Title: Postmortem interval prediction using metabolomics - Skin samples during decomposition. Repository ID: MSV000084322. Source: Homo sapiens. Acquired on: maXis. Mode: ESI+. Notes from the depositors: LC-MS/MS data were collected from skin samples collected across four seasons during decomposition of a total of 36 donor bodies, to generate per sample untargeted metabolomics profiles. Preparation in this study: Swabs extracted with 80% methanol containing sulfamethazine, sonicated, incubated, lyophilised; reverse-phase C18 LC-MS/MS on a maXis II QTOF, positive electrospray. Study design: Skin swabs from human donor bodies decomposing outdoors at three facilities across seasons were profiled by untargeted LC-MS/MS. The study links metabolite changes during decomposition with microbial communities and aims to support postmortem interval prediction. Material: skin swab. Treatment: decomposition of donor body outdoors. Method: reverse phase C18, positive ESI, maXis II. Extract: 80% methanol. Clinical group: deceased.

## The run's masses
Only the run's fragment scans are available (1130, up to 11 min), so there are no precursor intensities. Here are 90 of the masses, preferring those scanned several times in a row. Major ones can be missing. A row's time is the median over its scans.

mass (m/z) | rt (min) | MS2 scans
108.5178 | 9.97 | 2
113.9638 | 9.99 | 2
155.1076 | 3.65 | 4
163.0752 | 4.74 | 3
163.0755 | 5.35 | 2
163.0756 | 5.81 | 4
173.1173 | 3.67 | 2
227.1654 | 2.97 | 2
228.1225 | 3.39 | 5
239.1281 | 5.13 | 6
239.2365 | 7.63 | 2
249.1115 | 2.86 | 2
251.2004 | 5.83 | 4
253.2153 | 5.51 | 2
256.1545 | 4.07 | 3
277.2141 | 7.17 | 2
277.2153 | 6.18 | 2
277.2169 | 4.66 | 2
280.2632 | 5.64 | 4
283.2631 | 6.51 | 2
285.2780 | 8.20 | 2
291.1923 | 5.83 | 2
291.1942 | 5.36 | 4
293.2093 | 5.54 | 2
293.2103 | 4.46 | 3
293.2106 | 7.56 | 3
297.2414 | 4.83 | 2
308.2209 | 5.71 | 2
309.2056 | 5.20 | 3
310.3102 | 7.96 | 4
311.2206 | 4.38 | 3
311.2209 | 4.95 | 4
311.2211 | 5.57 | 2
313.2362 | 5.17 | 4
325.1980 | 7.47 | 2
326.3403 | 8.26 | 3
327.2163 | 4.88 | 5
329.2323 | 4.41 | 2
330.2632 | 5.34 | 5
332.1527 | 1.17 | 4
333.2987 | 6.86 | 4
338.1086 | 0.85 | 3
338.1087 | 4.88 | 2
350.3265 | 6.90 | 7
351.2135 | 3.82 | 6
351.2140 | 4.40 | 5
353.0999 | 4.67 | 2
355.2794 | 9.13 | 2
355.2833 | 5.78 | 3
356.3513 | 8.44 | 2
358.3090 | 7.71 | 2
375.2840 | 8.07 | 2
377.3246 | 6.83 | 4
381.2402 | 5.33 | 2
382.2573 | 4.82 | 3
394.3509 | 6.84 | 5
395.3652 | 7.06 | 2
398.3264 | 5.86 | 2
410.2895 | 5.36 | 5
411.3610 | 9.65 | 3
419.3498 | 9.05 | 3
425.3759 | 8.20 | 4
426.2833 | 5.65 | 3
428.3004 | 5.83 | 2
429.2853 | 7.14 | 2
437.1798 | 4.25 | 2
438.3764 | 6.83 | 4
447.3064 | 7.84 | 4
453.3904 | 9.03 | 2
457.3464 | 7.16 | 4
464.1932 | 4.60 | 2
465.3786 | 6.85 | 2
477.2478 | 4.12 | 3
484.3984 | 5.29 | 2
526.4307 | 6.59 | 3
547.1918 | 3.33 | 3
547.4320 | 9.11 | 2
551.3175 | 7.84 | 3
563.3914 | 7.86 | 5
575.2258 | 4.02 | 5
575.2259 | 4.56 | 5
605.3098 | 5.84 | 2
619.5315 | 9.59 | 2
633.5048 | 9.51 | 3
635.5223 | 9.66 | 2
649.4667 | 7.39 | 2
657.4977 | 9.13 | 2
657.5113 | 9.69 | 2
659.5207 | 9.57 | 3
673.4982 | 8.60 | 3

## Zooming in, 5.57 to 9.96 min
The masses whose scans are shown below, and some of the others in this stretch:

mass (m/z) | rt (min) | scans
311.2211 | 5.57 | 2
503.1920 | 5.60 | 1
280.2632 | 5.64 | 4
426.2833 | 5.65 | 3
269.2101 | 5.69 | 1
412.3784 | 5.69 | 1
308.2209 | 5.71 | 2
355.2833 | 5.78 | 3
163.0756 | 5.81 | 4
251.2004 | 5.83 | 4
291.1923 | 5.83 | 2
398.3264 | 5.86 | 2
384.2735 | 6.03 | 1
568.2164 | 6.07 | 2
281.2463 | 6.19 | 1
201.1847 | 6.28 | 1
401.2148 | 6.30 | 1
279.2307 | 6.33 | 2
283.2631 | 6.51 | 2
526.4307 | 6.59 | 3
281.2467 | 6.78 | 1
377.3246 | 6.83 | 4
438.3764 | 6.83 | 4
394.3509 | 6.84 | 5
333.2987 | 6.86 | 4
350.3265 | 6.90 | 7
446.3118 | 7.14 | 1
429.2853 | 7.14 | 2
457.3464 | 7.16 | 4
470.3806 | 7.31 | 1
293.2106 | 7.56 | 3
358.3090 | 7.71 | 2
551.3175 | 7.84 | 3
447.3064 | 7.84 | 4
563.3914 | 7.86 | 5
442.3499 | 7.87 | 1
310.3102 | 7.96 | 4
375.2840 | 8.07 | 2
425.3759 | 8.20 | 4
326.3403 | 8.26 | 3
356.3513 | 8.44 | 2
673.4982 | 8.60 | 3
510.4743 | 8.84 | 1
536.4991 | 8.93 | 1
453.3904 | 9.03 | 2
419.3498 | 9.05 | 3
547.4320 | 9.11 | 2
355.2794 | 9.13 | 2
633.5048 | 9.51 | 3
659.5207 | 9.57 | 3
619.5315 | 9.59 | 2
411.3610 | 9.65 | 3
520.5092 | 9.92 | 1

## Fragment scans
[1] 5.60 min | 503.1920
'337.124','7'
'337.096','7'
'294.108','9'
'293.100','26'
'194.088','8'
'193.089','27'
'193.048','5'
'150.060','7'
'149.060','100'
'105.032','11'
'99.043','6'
Ion C26H31O10+, likely [M+H]+ of C26H30O10; structure open. Confidence 0.94.
Chance of each structure for C26H30O10 [M+H]+: 0.22 O=C(CCC(=O)OCCOCCOC(=O)c1ccccc1)OCCOCCOC(=O)c1ccccc1 (in silico); 0.78 none of these
Peak assignments: 99.043 C5H7O2+; 105.032 C7H5O+; 149.060 C9H9O2+; 193.048 C10H9O4+; 293.100 C15H17O6+; 337.124 C24H17O2+

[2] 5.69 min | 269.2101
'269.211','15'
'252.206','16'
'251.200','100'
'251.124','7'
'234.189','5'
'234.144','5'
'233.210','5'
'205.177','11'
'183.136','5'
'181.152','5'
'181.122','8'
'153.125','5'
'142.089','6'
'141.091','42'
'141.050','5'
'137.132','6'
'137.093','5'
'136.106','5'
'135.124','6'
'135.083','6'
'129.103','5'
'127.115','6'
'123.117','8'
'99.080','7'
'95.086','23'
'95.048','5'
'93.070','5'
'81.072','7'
Best ion formula, uncertain: C16H29O3+. Confidence 0.88.
Chance of each structure for C16H28O3 [M+H]+: 0.19 NP45, CC1(C)CCCC2(C)C1CCC(C)(O)C2CC(=O)O; 0.03 Pseudopyronine A, CCCCCCC1=C(O)CC(CCCCC)OC1=O; 0.78 none of these
Peak assignments: 93.070 C7H9+; 95.048 C6H7O+; 95.086 C7H11+; 99.080 C6H11O+; 123.117 C9H15+; 137.132 C10H17+; 141.091 C8H13O2+; 181.122 C11H17O2+; 183.136 C11H19O2+; 251.200 C16H27O2+; 269.211 C16H29O3+ precursor

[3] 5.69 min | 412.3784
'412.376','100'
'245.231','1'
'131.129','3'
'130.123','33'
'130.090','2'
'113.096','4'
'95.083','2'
Composition C25H50NO3+; not identified further. Confidence 0.96.
Peak assignments: 113.096 C7H13O+; 130.123 C7H16NO+; 412.376 C25H50NO3+ precursor

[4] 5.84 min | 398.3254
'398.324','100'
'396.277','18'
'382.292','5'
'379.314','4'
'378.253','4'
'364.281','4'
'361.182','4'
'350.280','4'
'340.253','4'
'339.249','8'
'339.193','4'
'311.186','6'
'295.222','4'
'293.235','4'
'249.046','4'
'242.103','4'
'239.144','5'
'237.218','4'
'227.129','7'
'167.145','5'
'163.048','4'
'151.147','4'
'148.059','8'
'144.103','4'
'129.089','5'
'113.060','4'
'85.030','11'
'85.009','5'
acylcarnitine; CAR 16:1; C23H43NO4; [M+H]+.
Peak assignments: 85.030 C4H5O2+; 113.060 C6H9O2+; 129.089 C7H13O2+; 144.103 C7H14NO2+; 148.059 C5H10NO4+; 151.147 C11H19+; 167.145 C11H19O+; 227.129 C12H19O4+; 364.281 C22H38NO3+; 382.292 C22H40NO4+; 398.324 C23H44NO4+ precursor

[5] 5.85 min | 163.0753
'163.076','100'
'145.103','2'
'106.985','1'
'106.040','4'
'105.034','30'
Composition C10H11O2+; not identified further. Confidence 1.00.
Chance of each structure: 0.38 Allyl benzoate, C=CCOC(=O)c1ccccc1 as [M+H]+; 0.11 Benzoylacetone, CC(=O)CC(=O)c1ccccc1 as [M+H]+; 0.06 3-hydroxypropyl benzoate, O=C(OCCCO)c1ccccc1 as [M+H-H2O]+; 0.45 none of these
Peak assignments: 105.034 C7H5O+; 163.076 C10H11O2+ precursor

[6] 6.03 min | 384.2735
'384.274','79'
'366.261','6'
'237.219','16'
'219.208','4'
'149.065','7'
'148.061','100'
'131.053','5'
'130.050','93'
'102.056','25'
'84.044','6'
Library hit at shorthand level: FA 16:1 amide of glutamic acid | C21H37NO5 | [M+H]+. Belongs to N-acyl amide.
Peak assignments: 84.044 C4H6NO+; 102.056 C4H8NO2+; 130.050 C5H8NO3+; 148.061 C5H10NO4+; 237.219 C16H29O+; 366.261 C21H36NO4+; 384.274 C21H38NO5+ precursor

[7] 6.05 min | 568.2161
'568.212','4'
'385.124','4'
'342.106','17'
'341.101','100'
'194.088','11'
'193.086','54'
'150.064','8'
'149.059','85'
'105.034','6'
Ion C30H34NO10+, likely [M+NH4]+ of C30H30O10; structure open. Confidence 0.97. Likely class: Benzene and substituted derivatives.
Chance of each structure for C30H30O10 [M+NH4]+: 0.15 O=C(OCCOCCOC(=O)c1ccccc1C(=O)OCCOCCOC(=O)c1ccccc1)c1ccccc1 (in silico); 0.06 O=C(OCCOCCOC(=O)c1ccc(C(=O)OCCOCCOC(=O)c2ccccc2)cc1)c1ccccc1 (in silico); 0.79 none of these
Peak assignments: 105.034 C7H5O+; 149.059 C9H9O2+; 193.086 C11H13O3+; 341.101 C19H17O6+; 568.212 C30H34NO10+ precursor

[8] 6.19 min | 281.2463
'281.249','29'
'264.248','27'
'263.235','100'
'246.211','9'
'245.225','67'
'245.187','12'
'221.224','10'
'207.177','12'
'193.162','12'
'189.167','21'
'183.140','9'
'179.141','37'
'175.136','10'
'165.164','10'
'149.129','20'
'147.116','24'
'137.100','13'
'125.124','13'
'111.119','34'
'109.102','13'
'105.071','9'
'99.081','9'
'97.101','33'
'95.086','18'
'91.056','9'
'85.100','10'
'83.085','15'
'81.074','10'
Composition C18H33O2+; not identified further. Confidence 1.00. Likely class: Fatty Acyls.
Peak assignments: 83.085 C6H11+; 85.100 C6H13+; 95.086 C7H11+; 97.101 C7H13+; 99.081 C6H11O+; 105.071 C8H9+; 109.102 C8H13+; 111.119 C8H15+; 147.116 C11H15+; 165.164 C12H21+; 183.140 C11H19O2+; 221.224 C16H29+; 245.225 C18H29+; 263.235 C18H31O+; 281.249 C18H33O2+ precursor

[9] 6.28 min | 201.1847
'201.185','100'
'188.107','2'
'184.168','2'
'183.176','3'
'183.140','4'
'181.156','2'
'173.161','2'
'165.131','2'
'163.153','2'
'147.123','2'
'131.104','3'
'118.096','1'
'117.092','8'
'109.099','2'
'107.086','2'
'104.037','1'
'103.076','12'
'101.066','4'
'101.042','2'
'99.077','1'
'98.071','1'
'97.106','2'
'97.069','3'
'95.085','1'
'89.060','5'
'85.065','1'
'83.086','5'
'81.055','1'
Composition C12H25O2+; not identified further. Confidence 0.93.
Peak assignments: 83.086 C6H11+; 85.065 C5H9O+; 95.085 C7H11+; 103.076 C5H11O2+; 107.086 C8H11+; 117.092 C6H13O2+; 183.176 C12H23O+; 201.185 C12H25O2+ precursor

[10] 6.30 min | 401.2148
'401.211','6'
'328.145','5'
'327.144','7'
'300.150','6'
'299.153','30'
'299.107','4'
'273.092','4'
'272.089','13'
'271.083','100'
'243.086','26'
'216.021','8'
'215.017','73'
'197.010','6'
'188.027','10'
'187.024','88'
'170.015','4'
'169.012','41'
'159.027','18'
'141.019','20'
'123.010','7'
Ion C20H33O8+, likely [M+H]+ of C20H32O8; structure open. Confidence 0.97. Likely class: Carboxylic acids and derivatives.
Peak assignments: 141.019 C6H5O4+; 159.027 C6H7O5+; 169.012 C7H5O5+; 187.024 C7H7O6+; 197.010 C8H5O6+; 215.017 C8H7O7+; 243.086 C11H15O6+; 271.083 C12H15O7+; 327.144 C16H23O7+

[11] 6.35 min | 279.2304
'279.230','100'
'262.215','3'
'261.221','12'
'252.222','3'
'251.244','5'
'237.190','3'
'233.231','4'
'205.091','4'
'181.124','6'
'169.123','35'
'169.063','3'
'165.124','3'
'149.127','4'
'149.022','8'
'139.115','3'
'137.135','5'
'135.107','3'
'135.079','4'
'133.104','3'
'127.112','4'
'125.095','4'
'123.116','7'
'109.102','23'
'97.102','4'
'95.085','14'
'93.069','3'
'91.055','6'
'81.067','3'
Composition C18H31O2+; not identified further. Confidence 0.99.
Peak assignments: 91.055 C7H7+; 93.069 C7H9+; 95.085 C7H11+; 97.102 C7H13+; 109.102 C8H13+; 123.116 C9H15+; 125.095 C8H13O+; 127.112 C8H15O+; 135.079 C9H11O+; 169.123 C10H17O2+; 181.124 C11H17O2+; 261.221 C18H29O+; 279.230 C18H31O2+ precursor

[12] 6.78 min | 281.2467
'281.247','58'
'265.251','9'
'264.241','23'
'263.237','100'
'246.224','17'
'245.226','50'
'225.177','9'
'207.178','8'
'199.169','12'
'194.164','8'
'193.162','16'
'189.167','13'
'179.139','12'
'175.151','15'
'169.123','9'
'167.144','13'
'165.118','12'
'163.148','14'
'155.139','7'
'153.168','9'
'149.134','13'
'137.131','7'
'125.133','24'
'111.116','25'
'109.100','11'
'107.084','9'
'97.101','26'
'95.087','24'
Composition C18H33O2+; not identified further. Confidence 1.00. Likely class: Fatty Acyls.
Peak assignments: 95.087 C7H11+; 97.101 C7H13+; 107.084 C8H11+; 109.100 C8H13+; 111.116 C8H15+; 125.133 C9H17+; 137.131 C10H17+; 163.148 C12H19+; 167.144 C11H19O+; 169.123 C10H17O2+; 199.169 C12H23O2+; 245.226 C18H29+; 263.237 C18H31O+; 281.247 C18H33O2+ precursor

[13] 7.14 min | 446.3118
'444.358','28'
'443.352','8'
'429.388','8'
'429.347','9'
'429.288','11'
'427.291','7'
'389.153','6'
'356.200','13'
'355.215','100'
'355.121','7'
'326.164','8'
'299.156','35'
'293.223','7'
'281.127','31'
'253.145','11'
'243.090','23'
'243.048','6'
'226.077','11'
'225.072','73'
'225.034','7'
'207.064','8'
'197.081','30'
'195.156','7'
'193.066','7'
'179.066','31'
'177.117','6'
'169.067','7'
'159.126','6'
Best ion formula, uncertain: C23H44NO7+. Another ion of the same compound would help confirm this. Much of the strong signal is not assigned to this ion.

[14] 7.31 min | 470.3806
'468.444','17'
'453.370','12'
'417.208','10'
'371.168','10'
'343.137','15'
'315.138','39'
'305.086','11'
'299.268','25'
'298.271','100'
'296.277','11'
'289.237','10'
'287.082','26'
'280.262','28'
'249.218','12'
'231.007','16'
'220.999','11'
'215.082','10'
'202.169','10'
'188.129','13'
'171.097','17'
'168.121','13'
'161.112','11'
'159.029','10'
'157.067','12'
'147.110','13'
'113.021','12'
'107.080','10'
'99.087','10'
Low-mass fragments fit 107.080 C3H11N2O2+. No confident formula. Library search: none.

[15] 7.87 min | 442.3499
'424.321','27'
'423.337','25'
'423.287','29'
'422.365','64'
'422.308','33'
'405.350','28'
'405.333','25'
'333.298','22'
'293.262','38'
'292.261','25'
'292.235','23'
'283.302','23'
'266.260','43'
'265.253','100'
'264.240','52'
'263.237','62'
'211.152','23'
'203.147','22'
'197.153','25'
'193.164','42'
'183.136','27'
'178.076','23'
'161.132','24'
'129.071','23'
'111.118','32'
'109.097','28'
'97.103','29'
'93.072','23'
Low-mass fragments fit 111.118 C8H15+, 97.103 C7H13+. No confident formula. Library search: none.

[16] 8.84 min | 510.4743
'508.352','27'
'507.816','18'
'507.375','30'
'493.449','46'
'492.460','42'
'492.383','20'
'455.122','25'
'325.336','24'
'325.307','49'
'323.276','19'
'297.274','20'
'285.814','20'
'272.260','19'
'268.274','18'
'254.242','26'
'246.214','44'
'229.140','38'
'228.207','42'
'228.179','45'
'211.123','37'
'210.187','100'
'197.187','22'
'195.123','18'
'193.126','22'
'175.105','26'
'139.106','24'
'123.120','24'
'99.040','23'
Precursor loses NH3 to 493.449. No confident formula. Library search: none.

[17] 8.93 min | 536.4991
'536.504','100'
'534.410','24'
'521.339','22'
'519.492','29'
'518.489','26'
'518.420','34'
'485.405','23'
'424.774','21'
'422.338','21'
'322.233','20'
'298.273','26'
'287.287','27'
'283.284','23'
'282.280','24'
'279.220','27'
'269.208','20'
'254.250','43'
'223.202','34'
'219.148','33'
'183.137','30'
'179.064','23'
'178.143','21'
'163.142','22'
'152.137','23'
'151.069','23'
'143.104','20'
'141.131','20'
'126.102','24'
Best ion formula, uncertain: C34H66NO3+. A better scan would help confirm this. Much of the strong signal is not assigned to this ion.

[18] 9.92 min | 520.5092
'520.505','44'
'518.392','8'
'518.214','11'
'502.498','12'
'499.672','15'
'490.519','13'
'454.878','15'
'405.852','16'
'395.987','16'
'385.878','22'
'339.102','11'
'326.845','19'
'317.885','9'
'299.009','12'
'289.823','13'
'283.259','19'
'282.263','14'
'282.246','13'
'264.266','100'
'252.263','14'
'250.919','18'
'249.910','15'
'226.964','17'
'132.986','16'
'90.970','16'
Best ion formula, uncertain: C34H66NO2+. Much of the strong signal is not assigned to this ion.

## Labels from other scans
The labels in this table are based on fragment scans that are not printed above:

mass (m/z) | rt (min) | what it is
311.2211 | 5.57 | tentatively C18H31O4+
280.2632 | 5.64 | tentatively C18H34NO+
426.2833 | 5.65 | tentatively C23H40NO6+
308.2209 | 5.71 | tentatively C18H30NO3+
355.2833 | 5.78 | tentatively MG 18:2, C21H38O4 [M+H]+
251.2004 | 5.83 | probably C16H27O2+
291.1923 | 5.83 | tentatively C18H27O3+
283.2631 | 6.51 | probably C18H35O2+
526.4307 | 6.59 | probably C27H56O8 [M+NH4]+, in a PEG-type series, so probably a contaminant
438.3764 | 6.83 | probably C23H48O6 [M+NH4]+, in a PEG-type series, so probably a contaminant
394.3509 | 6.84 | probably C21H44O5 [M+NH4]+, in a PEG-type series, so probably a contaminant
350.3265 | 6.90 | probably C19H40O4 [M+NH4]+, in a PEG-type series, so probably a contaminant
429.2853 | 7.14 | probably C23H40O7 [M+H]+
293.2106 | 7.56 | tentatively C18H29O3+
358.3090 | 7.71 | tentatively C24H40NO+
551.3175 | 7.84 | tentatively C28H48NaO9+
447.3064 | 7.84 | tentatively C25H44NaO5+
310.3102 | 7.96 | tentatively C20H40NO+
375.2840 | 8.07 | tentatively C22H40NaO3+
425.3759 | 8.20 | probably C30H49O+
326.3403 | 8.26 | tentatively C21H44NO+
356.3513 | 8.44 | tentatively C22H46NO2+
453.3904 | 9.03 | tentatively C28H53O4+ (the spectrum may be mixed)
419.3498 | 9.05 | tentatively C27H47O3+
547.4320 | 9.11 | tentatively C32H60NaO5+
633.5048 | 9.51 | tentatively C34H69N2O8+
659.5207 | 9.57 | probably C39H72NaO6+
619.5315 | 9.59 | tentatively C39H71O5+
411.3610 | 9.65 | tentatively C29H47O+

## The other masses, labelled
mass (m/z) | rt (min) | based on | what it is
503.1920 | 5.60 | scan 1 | probably C26H30O10 [M+H]+
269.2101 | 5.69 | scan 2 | tentatively C16H29O3+
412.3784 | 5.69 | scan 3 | C25H50NO3+
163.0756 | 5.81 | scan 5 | C10H11O2+
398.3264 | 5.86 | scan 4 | CAR 16:1, C23H43NO4 [M+H]+
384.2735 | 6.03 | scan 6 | putatively FA 16:1 amide of glutamic acid, C21H37NO5 [M+H]+
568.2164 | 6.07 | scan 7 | probably C30H30O10 [M+NH4]+
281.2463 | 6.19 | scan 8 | C18H33O2+
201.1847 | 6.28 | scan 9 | C12H25O2+
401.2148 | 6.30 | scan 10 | probably C20H32O8 [M+H]+
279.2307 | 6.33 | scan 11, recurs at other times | C18H31O2+ (perhaps background, or a peak's tail)
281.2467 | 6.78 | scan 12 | C18H33O2+
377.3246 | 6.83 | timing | probably [M+H]+ of the molecule that gives 394.3509 (C21H44O5), in a PEG-type series, so probably a contaminant
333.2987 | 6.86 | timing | probably [M+H]+ of the molecule that gives 350.3265 (C19H40O4), in a PEG-type series, so probably a contaminant
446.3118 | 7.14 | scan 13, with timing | probably [M+NH4]+ of the molecule that gives 429.2853 (C23H40O7)
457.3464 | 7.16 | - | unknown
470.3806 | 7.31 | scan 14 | unknown
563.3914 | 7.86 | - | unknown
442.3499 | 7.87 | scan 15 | unknown
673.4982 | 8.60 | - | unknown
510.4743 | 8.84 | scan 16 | unknown
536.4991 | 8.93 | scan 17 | tentatively C34H66NO3+ (the spectrum may be mixed)
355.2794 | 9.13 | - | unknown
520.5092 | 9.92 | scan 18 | tentatively C34H66NO2+ (the spectrum may be mixed)

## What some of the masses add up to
- At 6.84 min, 2 masses probably come from one molecule, C21H44O5, in a PEG-type series, so probably a contaminant: 394.3509 [M+NH4]+ and 377.3246 [M+H]+.
- At 6.90 min, 2 masses probably come from one molecule, C19H40O4, in a PEG-type series, so probably a contaminant: 350.3265 [M+NH4]+ and 333.2987 [M+H]+.
- At 7.14 min, 2 masses probably come from one molecule, C23H40O7: 429.2853 [M+H]+ and 446.3118 [M+NH4]+.